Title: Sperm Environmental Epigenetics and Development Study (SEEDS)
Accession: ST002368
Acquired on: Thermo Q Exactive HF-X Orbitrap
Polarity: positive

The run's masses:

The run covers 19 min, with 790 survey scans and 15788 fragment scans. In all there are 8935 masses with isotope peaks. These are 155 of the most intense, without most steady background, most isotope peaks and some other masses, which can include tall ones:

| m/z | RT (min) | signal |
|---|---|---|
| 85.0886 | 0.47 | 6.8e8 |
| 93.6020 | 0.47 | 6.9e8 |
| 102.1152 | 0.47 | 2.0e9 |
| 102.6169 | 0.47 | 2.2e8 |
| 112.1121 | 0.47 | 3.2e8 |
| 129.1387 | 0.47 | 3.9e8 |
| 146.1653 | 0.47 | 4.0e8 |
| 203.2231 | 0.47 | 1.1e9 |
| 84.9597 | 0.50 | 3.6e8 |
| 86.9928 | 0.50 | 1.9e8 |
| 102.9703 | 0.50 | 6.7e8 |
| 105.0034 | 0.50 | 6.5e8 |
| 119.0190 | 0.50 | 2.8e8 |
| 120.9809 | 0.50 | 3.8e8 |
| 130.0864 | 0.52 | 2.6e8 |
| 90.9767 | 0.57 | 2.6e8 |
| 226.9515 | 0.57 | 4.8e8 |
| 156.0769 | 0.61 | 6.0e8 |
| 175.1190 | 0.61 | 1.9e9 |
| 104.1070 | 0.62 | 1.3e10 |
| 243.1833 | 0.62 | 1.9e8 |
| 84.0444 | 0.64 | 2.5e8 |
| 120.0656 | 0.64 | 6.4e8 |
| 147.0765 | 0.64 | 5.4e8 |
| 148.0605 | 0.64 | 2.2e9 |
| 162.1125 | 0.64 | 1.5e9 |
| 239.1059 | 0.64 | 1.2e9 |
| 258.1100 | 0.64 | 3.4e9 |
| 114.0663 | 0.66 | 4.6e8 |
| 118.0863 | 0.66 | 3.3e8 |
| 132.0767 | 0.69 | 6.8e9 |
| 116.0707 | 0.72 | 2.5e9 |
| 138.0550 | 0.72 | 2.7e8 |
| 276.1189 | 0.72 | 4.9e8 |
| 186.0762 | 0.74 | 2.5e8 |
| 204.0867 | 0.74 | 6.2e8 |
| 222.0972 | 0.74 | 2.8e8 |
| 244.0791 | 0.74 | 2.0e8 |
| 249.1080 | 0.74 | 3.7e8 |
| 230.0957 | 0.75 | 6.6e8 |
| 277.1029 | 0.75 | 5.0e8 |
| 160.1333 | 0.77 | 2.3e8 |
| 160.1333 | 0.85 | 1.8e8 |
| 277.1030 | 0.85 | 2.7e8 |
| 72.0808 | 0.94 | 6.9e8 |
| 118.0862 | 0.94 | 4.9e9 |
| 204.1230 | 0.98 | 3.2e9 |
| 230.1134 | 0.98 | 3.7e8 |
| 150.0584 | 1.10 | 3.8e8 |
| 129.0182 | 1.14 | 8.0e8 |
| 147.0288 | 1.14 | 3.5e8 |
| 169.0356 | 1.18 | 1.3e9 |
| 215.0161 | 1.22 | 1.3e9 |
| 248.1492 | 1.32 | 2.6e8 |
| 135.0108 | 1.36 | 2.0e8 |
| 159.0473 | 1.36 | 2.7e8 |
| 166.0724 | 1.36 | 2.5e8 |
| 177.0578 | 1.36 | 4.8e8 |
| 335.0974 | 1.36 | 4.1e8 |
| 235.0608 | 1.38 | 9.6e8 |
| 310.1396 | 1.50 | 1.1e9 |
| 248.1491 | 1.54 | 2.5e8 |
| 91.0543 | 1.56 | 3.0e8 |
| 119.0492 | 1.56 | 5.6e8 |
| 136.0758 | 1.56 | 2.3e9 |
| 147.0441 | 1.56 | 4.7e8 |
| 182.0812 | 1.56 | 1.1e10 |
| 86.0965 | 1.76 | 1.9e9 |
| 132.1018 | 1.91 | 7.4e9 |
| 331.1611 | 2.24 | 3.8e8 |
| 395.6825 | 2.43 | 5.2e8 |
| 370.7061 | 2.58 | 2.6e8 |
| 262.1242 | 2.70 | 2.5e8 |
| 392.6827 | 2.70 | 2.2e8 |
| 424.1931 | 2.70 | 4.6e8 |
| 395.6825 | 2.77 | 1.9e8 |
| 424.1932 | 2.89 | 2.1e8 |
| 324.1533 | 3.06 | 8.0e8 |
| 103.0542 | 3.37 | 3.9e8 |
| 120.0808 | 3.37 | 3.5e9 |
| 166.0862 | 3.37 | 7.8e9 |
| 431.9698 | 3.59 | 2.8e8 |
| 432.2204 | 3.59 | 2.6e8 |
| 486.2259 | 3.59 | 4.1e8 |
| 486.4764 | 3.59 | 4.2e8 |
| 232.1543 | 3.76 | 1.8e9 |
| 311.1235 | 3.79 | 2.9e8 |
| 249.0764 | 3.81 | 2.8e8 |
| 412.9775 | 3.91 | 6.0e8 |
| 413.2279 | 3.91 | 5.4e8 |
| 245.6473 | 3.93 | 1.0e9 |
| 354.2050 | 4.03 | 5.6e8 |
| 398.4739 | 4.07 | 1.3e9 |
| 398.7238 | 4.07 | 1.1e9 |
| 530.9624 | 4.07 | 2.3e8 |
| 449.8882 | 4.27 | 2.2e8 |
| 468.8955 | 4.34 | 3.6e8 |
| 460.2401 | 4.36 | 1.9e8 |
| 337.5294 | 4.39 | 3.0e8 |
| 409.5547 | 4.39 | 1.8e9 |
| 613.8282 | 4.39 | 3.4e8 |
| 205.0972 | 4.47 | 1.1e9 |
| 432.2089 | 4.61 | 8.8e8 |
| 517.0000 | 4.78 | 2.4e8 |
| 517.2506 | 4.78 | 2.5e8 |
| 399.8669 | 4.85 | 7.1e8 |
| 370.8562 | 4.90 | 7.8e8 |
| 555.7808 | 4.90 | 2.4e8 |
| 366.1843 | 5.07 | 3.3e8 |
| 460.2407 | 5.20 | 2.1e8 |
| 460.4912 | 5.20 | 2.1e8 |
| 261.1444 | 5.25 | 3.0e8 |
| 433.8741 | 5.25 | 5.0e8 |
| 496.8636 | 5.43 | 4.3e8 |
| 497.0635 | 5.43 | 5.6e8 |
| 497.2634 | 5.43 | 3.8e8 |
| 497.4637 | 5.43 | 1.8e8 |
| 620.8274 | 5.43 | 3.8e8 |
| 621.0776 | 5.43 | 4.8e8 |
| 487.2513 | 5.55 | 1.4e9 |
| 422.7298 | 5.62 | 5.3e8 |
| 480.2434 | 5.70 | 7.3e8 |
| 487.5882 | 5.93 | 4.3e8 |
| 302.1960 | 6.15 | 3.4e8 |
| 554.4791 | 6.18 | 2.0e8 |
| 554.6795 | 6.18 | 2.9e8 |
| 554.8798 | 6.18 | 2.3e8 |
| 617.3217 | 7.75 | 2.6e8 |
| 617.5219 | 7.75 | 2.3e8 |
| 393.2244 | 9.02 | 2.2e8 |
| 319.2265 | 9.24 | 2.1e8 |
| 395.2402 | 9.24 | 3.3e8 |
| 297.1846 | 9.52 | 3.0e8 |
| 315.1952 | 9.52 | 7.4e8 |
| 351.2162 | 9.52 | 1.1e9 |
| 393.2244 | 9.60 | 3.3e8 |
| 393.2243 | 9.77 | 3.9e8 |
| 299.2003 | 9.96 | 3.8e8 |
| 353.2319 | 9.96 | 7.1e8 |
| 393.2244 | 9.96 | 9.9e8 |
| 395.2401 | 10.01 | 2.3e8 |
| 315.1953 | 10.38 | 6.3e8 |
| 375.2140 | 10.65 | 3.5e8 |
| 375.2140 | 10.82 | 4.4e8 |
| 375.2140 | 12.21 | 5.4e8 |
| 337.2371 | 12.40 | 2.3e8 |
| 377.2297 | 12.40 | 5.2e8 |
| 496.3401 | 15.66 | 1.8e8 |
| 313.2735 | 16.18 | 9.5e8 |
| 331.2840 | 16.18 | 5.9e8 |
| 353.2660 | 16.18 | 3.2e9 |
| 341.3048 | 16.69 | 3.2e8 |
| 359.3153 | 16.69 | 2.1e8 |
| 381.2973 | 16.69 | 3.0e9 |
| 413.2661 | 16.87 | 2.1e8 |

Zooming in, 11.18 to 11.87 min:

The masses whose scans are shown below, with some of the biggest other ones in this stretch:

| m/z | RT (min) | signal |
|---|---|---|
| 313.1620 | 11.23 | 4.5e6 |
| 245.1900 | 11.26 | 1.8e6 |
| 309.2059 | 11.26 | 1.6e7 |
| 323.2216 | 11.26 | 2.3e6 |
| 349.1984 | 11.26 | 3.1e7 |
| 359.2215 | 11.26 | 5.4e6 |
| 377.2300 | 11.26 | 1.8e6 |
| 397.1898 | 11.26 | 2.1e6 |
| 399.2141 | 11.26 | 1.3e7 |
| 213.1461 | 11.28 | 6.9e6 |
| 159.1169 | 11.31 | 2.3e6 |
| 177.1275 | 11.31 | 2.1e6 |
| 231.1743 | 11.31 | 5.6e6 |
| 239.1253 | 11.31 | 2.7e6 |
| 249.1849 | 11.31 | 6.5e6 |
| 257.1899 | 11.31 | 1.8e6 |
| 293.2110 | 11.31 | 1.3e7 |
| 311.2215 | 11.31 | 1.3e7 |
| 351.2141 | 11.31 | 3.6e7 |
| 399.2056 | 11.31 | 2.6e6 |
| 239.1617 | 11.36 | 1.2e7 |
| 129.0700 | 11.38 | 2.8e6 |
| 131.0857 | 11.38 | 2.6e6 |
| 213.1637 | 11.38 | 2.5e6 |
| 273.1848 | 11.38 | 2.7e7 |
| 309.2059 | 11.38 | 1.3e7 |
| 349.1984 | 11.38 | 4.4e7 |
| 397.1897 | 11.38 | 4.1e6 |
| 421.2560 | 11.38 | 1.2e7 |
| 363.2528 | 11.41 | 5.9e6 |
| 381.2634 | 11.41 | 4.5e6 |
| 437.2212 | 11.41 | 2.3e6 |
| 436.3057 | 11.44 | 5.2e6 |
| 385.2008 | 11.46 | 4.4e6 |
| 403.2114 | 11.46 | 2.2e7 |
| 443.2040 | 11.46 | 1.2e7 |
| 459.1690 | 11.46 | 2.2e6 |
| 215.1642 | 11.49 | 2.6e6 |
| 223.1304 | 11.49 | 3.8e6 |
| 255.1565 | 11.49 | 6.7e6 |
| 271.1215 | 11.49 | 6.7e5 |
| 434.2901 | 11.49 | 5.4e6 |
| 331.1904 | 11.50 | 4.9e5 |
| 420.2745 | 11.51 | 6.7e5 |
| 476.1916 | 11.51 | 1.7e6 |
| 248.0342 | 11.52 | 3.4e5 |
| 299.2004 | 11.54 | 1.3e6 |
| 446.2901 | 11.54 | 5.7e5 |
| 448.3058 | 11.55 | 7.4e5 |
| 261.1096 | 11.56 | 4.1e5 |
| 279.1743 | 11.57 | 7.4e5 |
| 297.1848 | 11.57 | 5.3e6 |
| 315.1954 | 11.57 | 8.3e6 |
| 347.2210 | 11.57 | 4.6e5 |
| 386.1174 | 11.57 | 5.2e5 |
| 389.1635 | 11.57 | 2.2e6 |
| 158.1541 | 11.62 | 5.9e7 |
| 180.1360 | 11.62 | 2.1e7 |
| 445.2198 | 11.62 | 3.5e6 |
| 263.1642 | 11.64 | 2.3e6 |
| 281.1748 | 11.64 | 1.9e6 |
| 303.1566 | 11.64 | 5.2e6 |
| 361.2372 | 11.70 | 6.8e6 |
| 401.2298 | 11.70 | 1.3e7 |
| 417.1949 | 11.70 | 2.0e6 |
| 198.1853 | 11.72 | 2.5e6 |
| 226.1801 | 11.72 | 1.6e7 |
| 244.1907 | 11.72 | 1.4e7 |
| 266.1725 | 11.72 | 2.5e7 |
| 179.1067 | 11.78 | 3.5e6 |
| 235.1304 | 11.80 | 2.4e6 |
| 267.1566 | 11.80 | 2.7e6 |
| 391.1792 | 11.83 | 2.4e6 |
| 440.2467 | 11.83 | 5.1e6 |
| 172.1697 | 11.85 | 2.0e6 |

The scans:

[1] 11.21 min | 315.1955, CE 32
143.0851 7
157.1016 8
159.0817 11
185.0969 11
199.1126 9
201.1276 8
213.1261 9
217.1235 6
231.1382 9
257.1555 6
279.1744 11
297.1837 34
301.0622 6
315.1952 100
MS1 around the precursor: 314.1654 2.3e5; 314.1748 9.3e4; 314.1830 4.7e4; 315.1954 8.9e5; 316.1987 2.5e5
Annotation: The ion is C20H27O3+.
Peak formulas, by exact mass:
- m/z 315.1952 C20H27O3+ precursor
- m/z 279.1744 C20H23O+ (loss of 2 H2O)
- m/z 231.1382 C15H19O2+ (loss of C5H8O)
- m/z 217.1235 C14H17O2+ (loss of C6H10O)
- m/z 201.1276 C14H17O+
- m/z 199.1126 C14H15O+
- m/z 185.0969 C13H13O+
- m/z 157.1016 C12H13+
- m/z 143.0851 C11H11+
Possible structures for C20H28O4 [M+H-H2O]+ (probability):
- PGB3 (LMFA03010141), CCC=CCC(O)C=CC1=C(CC=CCCCC(=O)O)C(=O)CC1 (0.15)
- other (0.85)

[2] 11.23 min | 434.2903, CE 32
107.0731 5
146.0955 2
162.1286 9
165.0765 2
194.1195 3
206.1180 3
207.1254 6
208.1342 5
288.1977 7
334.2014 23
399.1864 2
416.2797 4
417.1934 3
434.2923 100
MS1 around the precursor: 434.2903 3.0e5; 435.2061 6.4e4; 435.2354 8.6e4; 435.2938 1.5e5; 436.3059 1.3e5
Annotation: The ion is C25H40NO5+.
Peak formulas, by exact mass:
- m/z 434.2923 C25H40NO5+ precursor
- m/z 416.2797 C25H38NO4+ (loss of H2O)
- m/z 334.2014 C19H28NO4+
- m/z 208.1342 C12H18NO2+
- m/z 207.1254 C12H17NO2+•
- m/z 206.1180 C12H16NO2+
- m/z 165.0765 C6H13O5+
- m/z 162.1286 C11H16N+
- m/z 107.0731 C7H9N+•

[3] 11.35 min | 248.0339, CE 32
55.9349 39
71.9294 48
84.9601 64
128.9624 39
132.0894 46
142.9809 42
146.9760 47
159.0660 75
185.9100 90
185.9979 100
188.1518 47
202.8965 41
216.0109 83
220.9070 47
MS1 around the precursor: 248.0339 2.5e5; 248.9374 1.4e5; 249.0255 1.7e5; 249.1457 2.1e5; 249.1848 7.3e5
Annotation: Likely inorganic or metal-containing ion.

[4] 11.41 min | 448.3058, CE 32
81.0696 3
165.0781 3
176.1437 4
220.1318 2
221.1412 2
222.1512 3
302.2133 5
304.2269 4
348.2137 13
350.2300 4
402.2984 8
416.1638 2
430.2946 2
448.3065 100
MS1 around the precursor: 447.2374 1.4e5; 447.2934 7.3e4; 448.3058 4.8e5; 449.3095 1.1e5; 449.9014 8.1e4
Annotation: The ion is C26H42NO5+. This scan alone may not settle the call.

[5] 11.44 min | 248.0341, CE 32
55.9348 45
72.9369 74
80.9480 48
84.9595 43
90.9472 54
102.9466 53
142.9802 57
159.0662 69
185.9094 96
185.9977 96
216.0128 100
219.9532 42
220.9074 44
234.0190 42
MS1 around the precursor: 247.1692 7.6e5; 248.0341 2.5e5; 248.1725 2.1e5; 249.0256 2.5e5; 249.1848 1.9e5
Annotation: Likely inorganic or metal-containing ion. The spectrum may be mixed.

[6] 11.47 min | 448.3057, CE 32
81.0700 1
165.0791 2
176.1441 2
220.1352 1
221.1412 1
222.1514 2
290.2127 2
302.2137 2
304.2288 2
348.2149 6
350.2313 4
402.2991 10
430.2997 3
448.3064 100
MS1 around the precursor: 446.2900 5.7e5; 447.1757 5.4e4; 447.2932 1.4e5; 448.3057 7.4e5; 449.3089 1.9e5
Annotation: Tentative composition C26H42NO5+.

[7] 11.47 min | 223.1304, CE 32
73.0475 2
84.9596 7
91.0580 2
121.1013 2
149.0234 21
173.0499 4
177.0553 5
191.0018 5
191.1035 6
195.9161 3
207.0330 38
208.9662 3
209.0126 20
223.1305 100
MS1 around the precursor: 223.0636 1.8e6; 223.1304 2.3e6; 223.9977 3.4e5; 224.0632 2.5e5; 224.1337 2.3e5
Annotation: Likely siloxane background ion. The spectrum may be mixed.

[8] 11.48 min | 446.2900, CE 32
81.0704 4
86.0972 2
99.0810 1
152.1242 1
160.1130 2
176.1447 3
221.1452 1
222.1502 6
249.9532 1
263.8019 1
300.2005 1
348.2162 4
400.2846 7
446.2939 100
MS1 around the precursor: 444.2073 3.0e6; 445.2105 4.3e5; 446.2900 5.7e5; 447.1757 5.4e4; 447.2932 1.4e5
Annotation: Losses from the precursor: CH2O2 to 400.2846. Low-mass fragments fit 99.0810 C6H11O+, 81.0704 C6H9+.

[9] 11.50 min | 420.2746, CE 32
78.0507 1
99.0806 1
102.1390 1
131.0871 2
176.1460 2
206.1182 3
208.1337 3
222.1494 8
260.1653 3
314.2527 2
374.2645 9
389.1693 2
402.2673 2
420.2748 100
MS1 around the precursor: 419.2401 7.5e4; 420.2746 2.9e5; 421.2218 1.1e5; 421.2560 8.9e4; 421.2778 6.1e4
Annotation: Tentative composition C24H38NO5+. This scan alone may not settle the call.

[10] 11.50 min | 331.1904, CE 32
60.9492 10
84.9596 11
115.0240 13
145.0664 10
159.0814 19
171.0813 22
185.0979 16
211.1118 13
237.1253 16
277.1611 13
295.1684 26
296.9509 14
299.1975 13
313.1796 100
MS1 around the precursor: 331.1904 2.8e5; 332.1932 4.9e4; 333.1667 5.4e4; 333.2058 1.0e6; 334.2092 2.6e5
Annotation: Losses from the precursor: H2O to 313.1796, 2 H2O to 295.1684. Candidate ion formulas, none certain: C20H27O4+, score 0.82. Assuming C20H27O4+: fragment formulas: 313.1796 C20H25O3+, 211.1118 C15H15O+, 171.0813 C12H11O+, 159.0814 C11H11O+.

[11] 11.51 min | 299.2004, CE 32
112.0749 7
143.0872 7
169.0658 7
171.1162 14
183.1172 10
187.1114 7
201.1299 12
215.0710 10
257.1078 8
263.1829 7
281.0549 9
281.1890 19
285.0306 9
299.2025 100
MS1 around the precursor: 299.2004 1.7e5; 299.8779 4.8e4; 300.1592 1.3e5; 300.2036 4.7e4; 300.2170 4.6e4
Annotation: The ion is C20H27O2+.

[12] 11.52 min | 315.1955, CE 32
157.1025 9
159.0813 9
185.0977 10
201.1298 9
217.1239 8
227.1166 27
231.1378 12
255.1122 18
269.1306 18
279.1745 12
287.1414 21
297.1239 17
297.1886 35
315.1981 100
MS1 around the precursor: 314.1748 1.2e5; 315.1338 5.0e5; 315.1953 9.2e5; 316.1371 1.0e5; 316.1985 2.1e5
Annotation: Losses from the precursor: 2 H2O to 279.1745.

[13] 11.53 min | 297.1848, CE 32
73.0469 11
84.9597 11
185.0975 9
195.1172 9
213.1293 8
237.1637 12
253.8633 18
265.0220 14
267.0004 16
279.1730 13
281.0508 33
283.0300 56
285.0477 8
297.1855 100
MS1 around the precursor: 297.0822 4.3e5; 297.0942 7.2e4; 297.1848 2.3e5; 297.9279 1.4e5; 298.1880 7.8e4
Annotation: The ion is C20H25O2+. This scan alone may not settle the call. The spectrum may be mixed.

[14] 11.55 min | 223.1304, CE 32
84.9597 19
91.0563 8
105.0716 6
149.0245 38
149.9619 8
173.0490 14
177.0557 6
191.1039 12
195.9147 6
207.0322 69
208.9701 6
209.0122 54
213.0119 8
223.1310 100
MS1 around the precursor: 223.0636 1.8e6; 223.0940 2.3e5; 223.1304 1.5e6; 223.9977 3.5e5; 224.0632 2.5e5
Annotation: Likely siloxane background ion. The spectrum may be mixed.

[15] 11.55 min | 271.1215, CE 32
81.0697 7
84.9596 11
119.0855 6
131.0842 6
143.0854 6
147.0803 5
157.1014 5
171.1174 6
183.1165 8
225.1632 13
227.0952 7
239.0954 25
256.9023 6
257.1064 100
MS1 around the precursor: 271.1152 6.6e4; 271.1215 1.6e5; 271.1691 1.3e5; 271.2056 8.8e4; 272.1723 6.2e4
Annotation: Likely metal adduct ion. The spectrum may be mixed.

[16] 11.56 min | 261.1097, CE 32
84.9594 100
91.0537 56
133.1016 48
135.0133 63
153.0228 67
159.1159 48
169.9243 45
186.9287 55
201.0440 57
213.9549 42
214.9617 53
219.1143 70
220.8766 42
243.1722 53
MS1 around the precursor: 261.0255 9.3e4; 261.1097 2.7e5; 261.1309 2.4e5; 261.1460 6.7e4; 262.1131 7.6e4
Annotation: Tentative composition C13H18NaO4+. The call may need more than this one scan. The spectrum may be mixed.

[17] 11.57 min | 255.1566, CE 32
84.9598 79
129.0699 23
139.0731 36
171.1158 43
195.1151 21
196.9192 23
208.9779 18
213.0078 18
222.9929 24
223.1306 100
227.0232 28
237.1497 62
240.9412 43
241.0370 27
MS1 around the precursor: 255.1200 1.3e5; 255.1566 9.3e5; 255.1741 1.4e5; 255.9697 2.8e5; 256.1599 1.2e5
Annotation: Losses from the precursor: CH4O to 223.1306.

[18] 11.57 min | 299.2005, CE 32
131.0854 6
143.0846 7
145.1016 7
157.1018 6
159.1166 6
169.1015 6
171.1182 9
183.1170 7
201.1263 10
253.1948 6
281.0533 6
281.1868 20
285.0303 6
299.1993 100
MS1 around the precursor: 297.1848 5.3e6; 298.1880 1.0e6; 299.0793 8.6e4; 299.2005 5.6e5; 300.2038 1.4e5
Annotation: The ion is C20H27O2+.

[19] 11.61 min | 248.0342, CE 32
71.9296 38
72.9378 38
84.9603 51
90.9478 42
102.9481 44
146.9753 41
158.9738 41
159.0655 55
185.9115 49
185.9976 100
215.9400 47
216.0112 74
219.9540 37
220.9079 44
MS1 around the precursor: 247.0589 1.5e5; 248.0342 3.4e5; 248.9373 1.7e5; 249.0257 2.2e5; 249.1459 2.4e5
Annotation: Likely inorganic or metal-containing ion.

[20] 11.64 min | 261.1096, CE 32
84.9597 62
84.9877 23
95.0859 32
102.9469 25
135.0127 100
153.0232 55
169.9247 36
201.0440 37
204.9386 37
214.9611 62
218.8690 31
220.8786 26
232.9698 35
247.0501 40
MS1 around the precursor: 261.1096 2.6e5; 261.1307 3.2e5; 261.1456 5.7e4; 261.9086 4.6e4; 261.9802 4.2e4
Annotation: Low-mass fragments fit 95.0859 C7H11+. The spectrum may be mixed.

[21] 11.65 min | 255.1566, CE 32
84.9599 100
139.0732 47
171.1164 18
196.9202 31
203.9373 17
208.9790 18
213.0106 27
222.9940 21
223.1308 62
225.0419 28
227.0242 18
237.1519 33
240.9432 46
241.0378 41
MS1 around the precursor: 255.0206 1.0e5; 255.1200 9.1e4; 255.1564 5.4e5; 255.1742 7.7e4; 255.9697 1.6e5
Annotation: Losses from the precursor: CH4O to 223.1308.

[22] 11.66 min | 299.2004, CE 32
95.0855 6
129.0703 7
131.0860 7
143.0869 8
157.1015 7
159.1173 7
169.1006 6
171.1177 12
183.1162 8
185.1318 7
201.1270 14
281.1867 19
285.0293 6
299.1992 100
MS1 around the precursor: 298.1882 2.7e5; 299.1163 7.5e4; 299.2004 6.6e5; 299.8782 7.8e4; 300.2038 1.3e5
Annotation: The ion is C20H27O2+.
Peak formulas, by exact mass:
- m/z 299.1992 C20H27O2+ precursor
- m/z 201.1270 C14H17O+ (loss of C6H10O)
- m/z 185.1318 C14H17+
- m/z 183.1162 C14H15+
- m/z 171.1177 C13H15+
- m/z 169.1006 C13H13+
- m/z 159.1173 C12H15+
- m/z 157.1015 C12H13+
- m/z 131.0860 C10H11+
- m/z 129.0703 C10H9+
- m/z 95.0855 C7H11+
Possible structures for C20H30O4 [M+H-2H2O]+ (probability):
- Prostaglandin J2, CCCCCC(O)C=CC1C(=O)C=CC1CC=CCCCC(=O)O (0.12)
- other (0.88)

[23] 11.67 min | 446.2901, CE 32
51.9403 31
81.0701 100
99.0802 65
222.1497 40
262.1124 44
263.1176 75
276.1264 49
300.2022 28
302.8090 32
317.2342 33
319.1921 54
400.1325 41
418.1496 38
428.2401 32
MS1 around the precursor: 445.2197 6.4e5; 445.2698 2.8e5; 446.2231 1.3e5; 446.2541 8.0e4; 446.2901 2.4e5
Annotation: Tentative composition C26H40NO5+. This scan alone may not settle the call. The spectrum may be mixed.

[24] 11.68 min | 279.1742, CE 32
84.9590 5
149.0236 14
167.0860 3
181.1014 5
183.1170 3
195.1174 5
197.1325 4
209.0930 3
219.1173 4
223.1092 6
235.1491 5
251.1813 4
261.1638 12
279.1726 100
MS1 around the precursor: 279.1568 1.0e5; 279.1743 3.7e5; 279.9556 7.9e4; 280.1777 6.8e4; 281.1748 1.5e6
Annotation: Losses from the precursor: H2O to 261.1638. Low-mass fragments fit 167.0860 C13H11+.

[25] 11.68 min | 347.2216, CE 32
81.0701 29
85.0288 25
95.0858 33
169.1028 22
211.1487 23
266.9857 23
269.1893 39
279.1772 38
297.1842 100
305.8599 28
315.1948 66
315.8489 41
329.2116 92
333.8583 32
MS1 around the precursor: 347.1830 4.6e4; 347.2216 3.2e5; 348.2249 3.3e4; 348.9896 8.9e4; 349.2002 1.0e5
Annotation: The ion is C21H31O4+.
Peak formulas, by exact mass:
- m/z 329.2116 C21H29O3+ (loss of H2O)
- m/z 315.1948 C20H27O3+ (loss of CH4O)
- m/z 297.1842 C20H25O2+
- m/z 269.1893 C19H25O+ (loss of C2H6O3)
- m/z 211.1487 C16H19+
- m/z 95.0858 C7H11+
- m/z 85.0288 C4H5O2+
- m/z 81.0701 C6H9+
Possible structures (probability):
- Florxenilide C, COC12CCC(O)C(C)(CCC3C(=CC=CC(C)(C)O)COC(=O)C31)C2 as [M+H-H2O]+ (0.05)
- Brabetaicicene S, COCC1(O)CCC2C1=CC1(C)C(=C(C(C)C)C(=O)C1O)CC(O)C2C as [M+H-H2O]+ (0.04)
- COC(=O)C1CCC2C3CCC4CC(=O)CCC4(C)C3CC(=O)C12C as [M+H]+ (0.03)
- other (0.88)

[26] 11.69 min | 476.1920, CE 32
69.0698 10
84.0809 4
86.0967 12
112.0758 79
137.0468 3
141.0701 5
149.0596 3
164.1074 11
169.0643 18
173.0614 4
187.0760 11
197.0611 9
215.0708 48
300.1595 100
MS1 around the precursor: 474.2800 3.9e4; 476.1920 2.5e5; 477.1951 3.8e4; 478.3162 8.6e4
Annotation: Ion C24H30NO9+, likely [M+H]+ of C24H29NO9; structure open.
Peak formulas, by exact mass:
- m/z 300.1595 C18H22NO3+
- m/z 215.0708 C13H11O3+
- m/z 187.0760 C12H11O2+
- m/z 169.0643 C12H9O+
- m/z 164.1074 C10H14NO+
- m/z 141.0701 C11H9+
- m/z 112.0758 C6H10NO+
- m/z 86.0967 C5H12N+
- m/z 69.0698 C5H9+

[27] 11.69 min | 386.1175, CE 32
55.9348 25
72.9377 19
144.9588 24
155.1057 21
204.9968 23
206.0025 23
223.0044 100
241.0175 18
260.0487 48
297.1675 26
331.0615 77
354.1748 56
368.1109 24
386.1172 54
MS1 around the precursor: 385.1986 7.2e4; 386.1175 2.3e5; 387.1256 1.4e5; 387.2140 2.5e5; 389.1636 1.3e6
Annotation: Likely iron adduct ion: FeC17H29NO3Cl+. This scan alone may not settle the call.

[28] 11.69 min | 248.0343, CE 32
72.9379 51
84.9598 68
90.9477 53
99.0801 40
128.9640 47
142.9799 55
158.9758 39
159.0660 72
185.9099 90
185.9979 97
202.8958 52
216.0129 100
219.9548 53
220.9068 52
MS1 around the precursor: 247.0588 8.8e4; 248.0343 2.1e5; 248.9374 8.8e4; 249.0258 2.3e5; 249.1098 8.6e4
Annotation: Likely inorganic or metal-containing ion.

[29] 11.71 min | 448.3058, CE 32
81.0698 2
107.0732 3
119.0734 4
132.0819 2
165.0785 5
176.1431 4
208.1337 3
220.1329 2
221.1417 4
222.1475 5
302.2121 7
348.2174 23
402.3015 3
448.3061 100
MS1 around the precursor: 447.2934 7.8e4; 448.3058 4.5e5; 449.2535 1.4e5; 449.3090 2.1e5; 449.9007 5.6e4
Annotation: The ion is C26H42NO5+.
Peak formulas, by exact mass:
- m/z 448.3061 C26H42NO5+ precursor
- m/z 402.3015 C25H40NO3+ (loss of CH2O2)
- m/z 348.2174 C20H30NO4+
- m/z 302.2121 C19H28NO2+
- m/z 221.1417 C13H19NO2+•
- m/z 220.1329 C13H18NO2+
- m/z 208.1337 C12H18NO2+
- m/z 176.1431 C12H18N+
- m/z 165.0785 C9H11NO2+•
- m/z 119.0734 C8H9N+•
- m/z 107.0732 C7H9N+•
- m/z 81.0698 C6H9+

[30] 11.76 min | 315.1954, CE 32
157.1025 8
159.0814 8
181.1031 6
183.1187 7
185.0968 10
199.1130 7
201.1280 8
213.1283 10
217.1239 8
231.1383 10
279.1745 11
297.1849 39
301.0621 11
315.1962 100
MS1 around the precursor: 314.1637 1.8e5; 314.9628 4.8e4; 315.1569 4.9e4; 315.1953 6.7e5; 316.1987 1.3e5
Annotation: The ion is C20H27O3+.
Peak formulas, by exact mass:
- m/z 315.1962 C20H27O3+ precursor
- m/z 297.1849 C20H25O2+ (loss of H2O)
- m/z 279.1745 C20H23O+ (loss of 2 H2O)
- m/z 231.1383 C15H19O2+ (loss of C5H8O)
- m/z 213.1283 C15H17O+
- m/z 201.1280 C14H17O+
- m/z 185.0968 C13H13O+
- m/z 159.0814 C11H11O+
Possible structures for C20H28O4 [M+H-H2O]+ (probability):
- PGB3 (LMFA03010141), CCC=CCC(O)C=CC1=C(CC=CCCCC(=O)O)C(=O)CC1 (0.15)
- other (0.85)

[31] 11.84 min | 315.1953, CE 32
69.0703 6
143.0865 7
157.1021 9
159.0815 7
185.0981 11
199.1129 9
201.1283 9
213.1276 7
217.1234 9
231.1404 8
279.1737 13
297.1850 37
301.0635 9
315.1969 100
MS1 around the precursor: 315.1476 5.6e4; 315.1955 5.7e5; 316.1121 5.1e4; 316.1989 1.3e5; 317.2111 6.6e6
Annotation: The ion is C20H27O3+.
Peak formulas, by exact mass:
- m/z 315.1969 C20H27O3+ precursor
- m/z 297.1850 C20H25O2+ (loss of H2O)
- m/z 279.1737 C20H23O+ (loss of 2 H2O)
- m/z 217.1234 C14H17O2+ (loss of C6H10O)
- m/z 213.1276 C15H17O+
- m/z 201.1283 C14H17O+
- m/z 159.0815 C11H11O+
- m/z 157.1021 C12H13+
- m/z 143.0865 C11H11+
- m/z 69.0703 C5H9+
Possible structures for C20H28O4 [M+H-H2O]+ (probability):
- PGB3 (LMFA03010141), CCC=CCC(O)C=CC1=C(CC=CCCCC(=O)O)C(=O)CC1 (0.15)
- other (0.85)

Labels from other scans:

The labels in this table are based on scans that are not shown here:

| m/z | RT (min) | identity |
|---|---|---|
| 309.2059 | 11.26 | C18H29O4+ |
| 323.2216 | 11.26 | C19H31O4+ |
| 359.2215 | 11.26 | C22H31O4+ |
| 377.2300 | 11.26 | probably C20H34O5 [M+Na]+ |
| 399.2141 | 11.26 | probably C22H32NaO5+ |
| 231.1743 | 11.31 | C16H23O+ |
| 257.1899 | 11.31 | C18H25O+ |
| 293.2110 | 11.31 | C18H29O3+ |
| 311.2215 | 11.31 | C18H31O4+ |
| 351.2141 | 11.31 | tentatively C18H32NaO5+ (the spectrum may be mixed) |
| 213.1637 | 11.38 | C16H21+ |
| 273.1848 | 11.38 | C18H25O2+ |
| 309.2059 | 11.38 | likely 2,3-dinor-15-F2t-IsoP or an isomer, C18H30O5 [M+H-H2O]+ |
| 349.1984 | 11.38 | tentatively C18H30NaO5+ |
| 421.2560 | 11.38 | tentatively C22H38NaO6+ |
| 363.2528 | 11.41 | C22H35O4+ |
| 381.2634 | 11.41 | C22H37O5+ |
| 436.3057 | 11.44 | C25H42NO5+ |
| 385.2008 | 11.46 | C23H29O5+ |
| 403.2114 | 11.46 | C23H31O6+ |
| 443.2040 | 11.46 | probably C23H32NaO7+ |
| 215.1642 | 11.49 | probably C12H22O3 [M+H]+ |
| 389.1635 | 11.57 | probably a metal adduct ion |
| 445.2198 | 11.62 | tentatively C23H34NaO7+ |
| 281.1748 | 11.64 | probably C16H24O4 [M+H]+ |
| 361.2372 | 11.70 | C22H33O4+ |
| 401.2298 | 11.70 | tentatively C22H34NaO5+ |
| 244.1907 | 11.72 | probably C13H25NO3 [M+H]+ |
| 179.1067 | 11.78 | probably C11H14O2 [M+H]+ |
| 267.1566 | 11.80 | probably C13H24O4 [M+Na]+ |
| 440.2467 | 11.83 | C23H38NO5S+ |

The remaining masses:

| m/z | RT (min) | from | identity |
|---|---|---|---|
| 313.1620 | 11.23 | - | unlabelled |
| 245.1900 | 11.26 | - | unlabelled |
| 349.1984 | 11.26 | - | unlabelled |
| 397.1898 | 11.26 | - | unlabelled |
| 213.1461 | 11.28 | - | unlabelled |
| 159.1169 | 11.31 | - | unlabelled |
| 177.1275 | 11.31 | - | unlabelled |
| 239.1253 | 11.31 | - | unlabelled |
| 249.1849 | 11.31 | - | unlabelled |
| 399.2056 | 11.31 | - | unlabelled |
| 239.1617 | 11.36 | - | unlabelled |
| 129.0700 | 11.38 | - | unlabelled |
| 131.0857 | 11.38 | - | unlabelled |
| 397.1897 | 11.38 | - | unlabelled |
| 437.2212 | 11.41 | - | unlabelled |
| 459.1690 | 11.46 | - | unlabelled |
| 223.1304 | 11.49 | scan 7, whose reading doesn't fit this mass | unlabelled |
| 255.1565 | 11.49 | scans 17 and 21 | unlabelled |
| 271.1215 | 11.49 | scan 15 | probably a metal adduct ion |
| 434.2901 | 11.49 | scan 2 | C25H40NO5+ |
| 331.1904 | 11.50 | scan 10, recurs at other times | unlabelled (perhaps background, or a peak's tail) |
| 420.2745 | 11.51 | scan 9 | tentatively C24H38NO5+ |
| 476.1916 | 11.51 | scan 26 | probably C24H29NO9 [M+H]+ |
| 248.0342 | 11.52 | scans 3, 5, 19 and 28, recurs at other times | probably an inorganic or metal-containing ion (perhaps background, or a peak's tail) |
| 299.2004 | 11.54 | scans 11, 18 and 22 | probably C20H27O2+ |
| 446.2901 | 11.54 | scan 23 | tentatively C26H40NO5+ (the spectrum may be mixed) |
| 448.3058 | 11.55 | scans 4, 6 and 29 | probably C26H42NO5+ |
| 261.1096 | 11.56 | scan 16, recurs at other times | tentatively C13H18NaO4+ (the spectrum may be mixed) (perhaps background, or a peak's tail) |
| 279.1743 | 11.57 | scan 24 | unlabelled |
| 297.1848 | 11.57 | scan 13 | probably C20H25O2+ (the spectrum may be mixed) |
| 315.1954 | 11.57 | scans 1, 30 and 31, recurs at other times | C20H27O3+ (perhaps background, or a peak's tail) |
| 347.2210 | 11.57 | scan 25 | C21H31O4+ |
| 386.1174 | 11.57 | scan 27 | probably an iron adduct ion |
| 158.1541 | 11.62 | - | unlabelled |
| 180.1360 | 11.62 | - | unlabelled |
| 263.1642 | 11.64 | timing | probably [M+H-H2O]+ of the molecule that gives 281.1748 (C16H24O4) |
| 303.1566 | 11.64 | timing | probably [M+Na]+ of the molecule that gives 281.1748 (C16H24O4) |
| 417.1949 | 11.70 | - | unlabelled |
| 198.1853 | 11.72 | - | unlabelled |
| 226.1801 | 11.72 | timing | probably [M+H-H2O]+ of the molecule that gives 244.1907 (C13H25NO3) |
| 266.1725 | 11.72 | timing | probably [M+Na]+ of the molecule that gives 244.1907 (C13H25NO3) |
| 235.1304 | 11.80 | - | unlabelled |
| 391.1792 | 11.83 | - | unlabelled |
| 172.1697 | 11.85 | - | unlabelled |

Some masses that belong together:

- At 11.64 min, 3 masses probably come from one molecule, C16H24O4: 281.1748 [M+H]+, 303.1566 [M+Na]+ and 263.1642 [M+H-H2O]+.
- At 11.72 min, 3 masses probably come from one molecule, C13H25NO3: 244.1907 [M+H]+, 266.1725 [M+Na]+ and 226.1801 [M+H-H2O]+.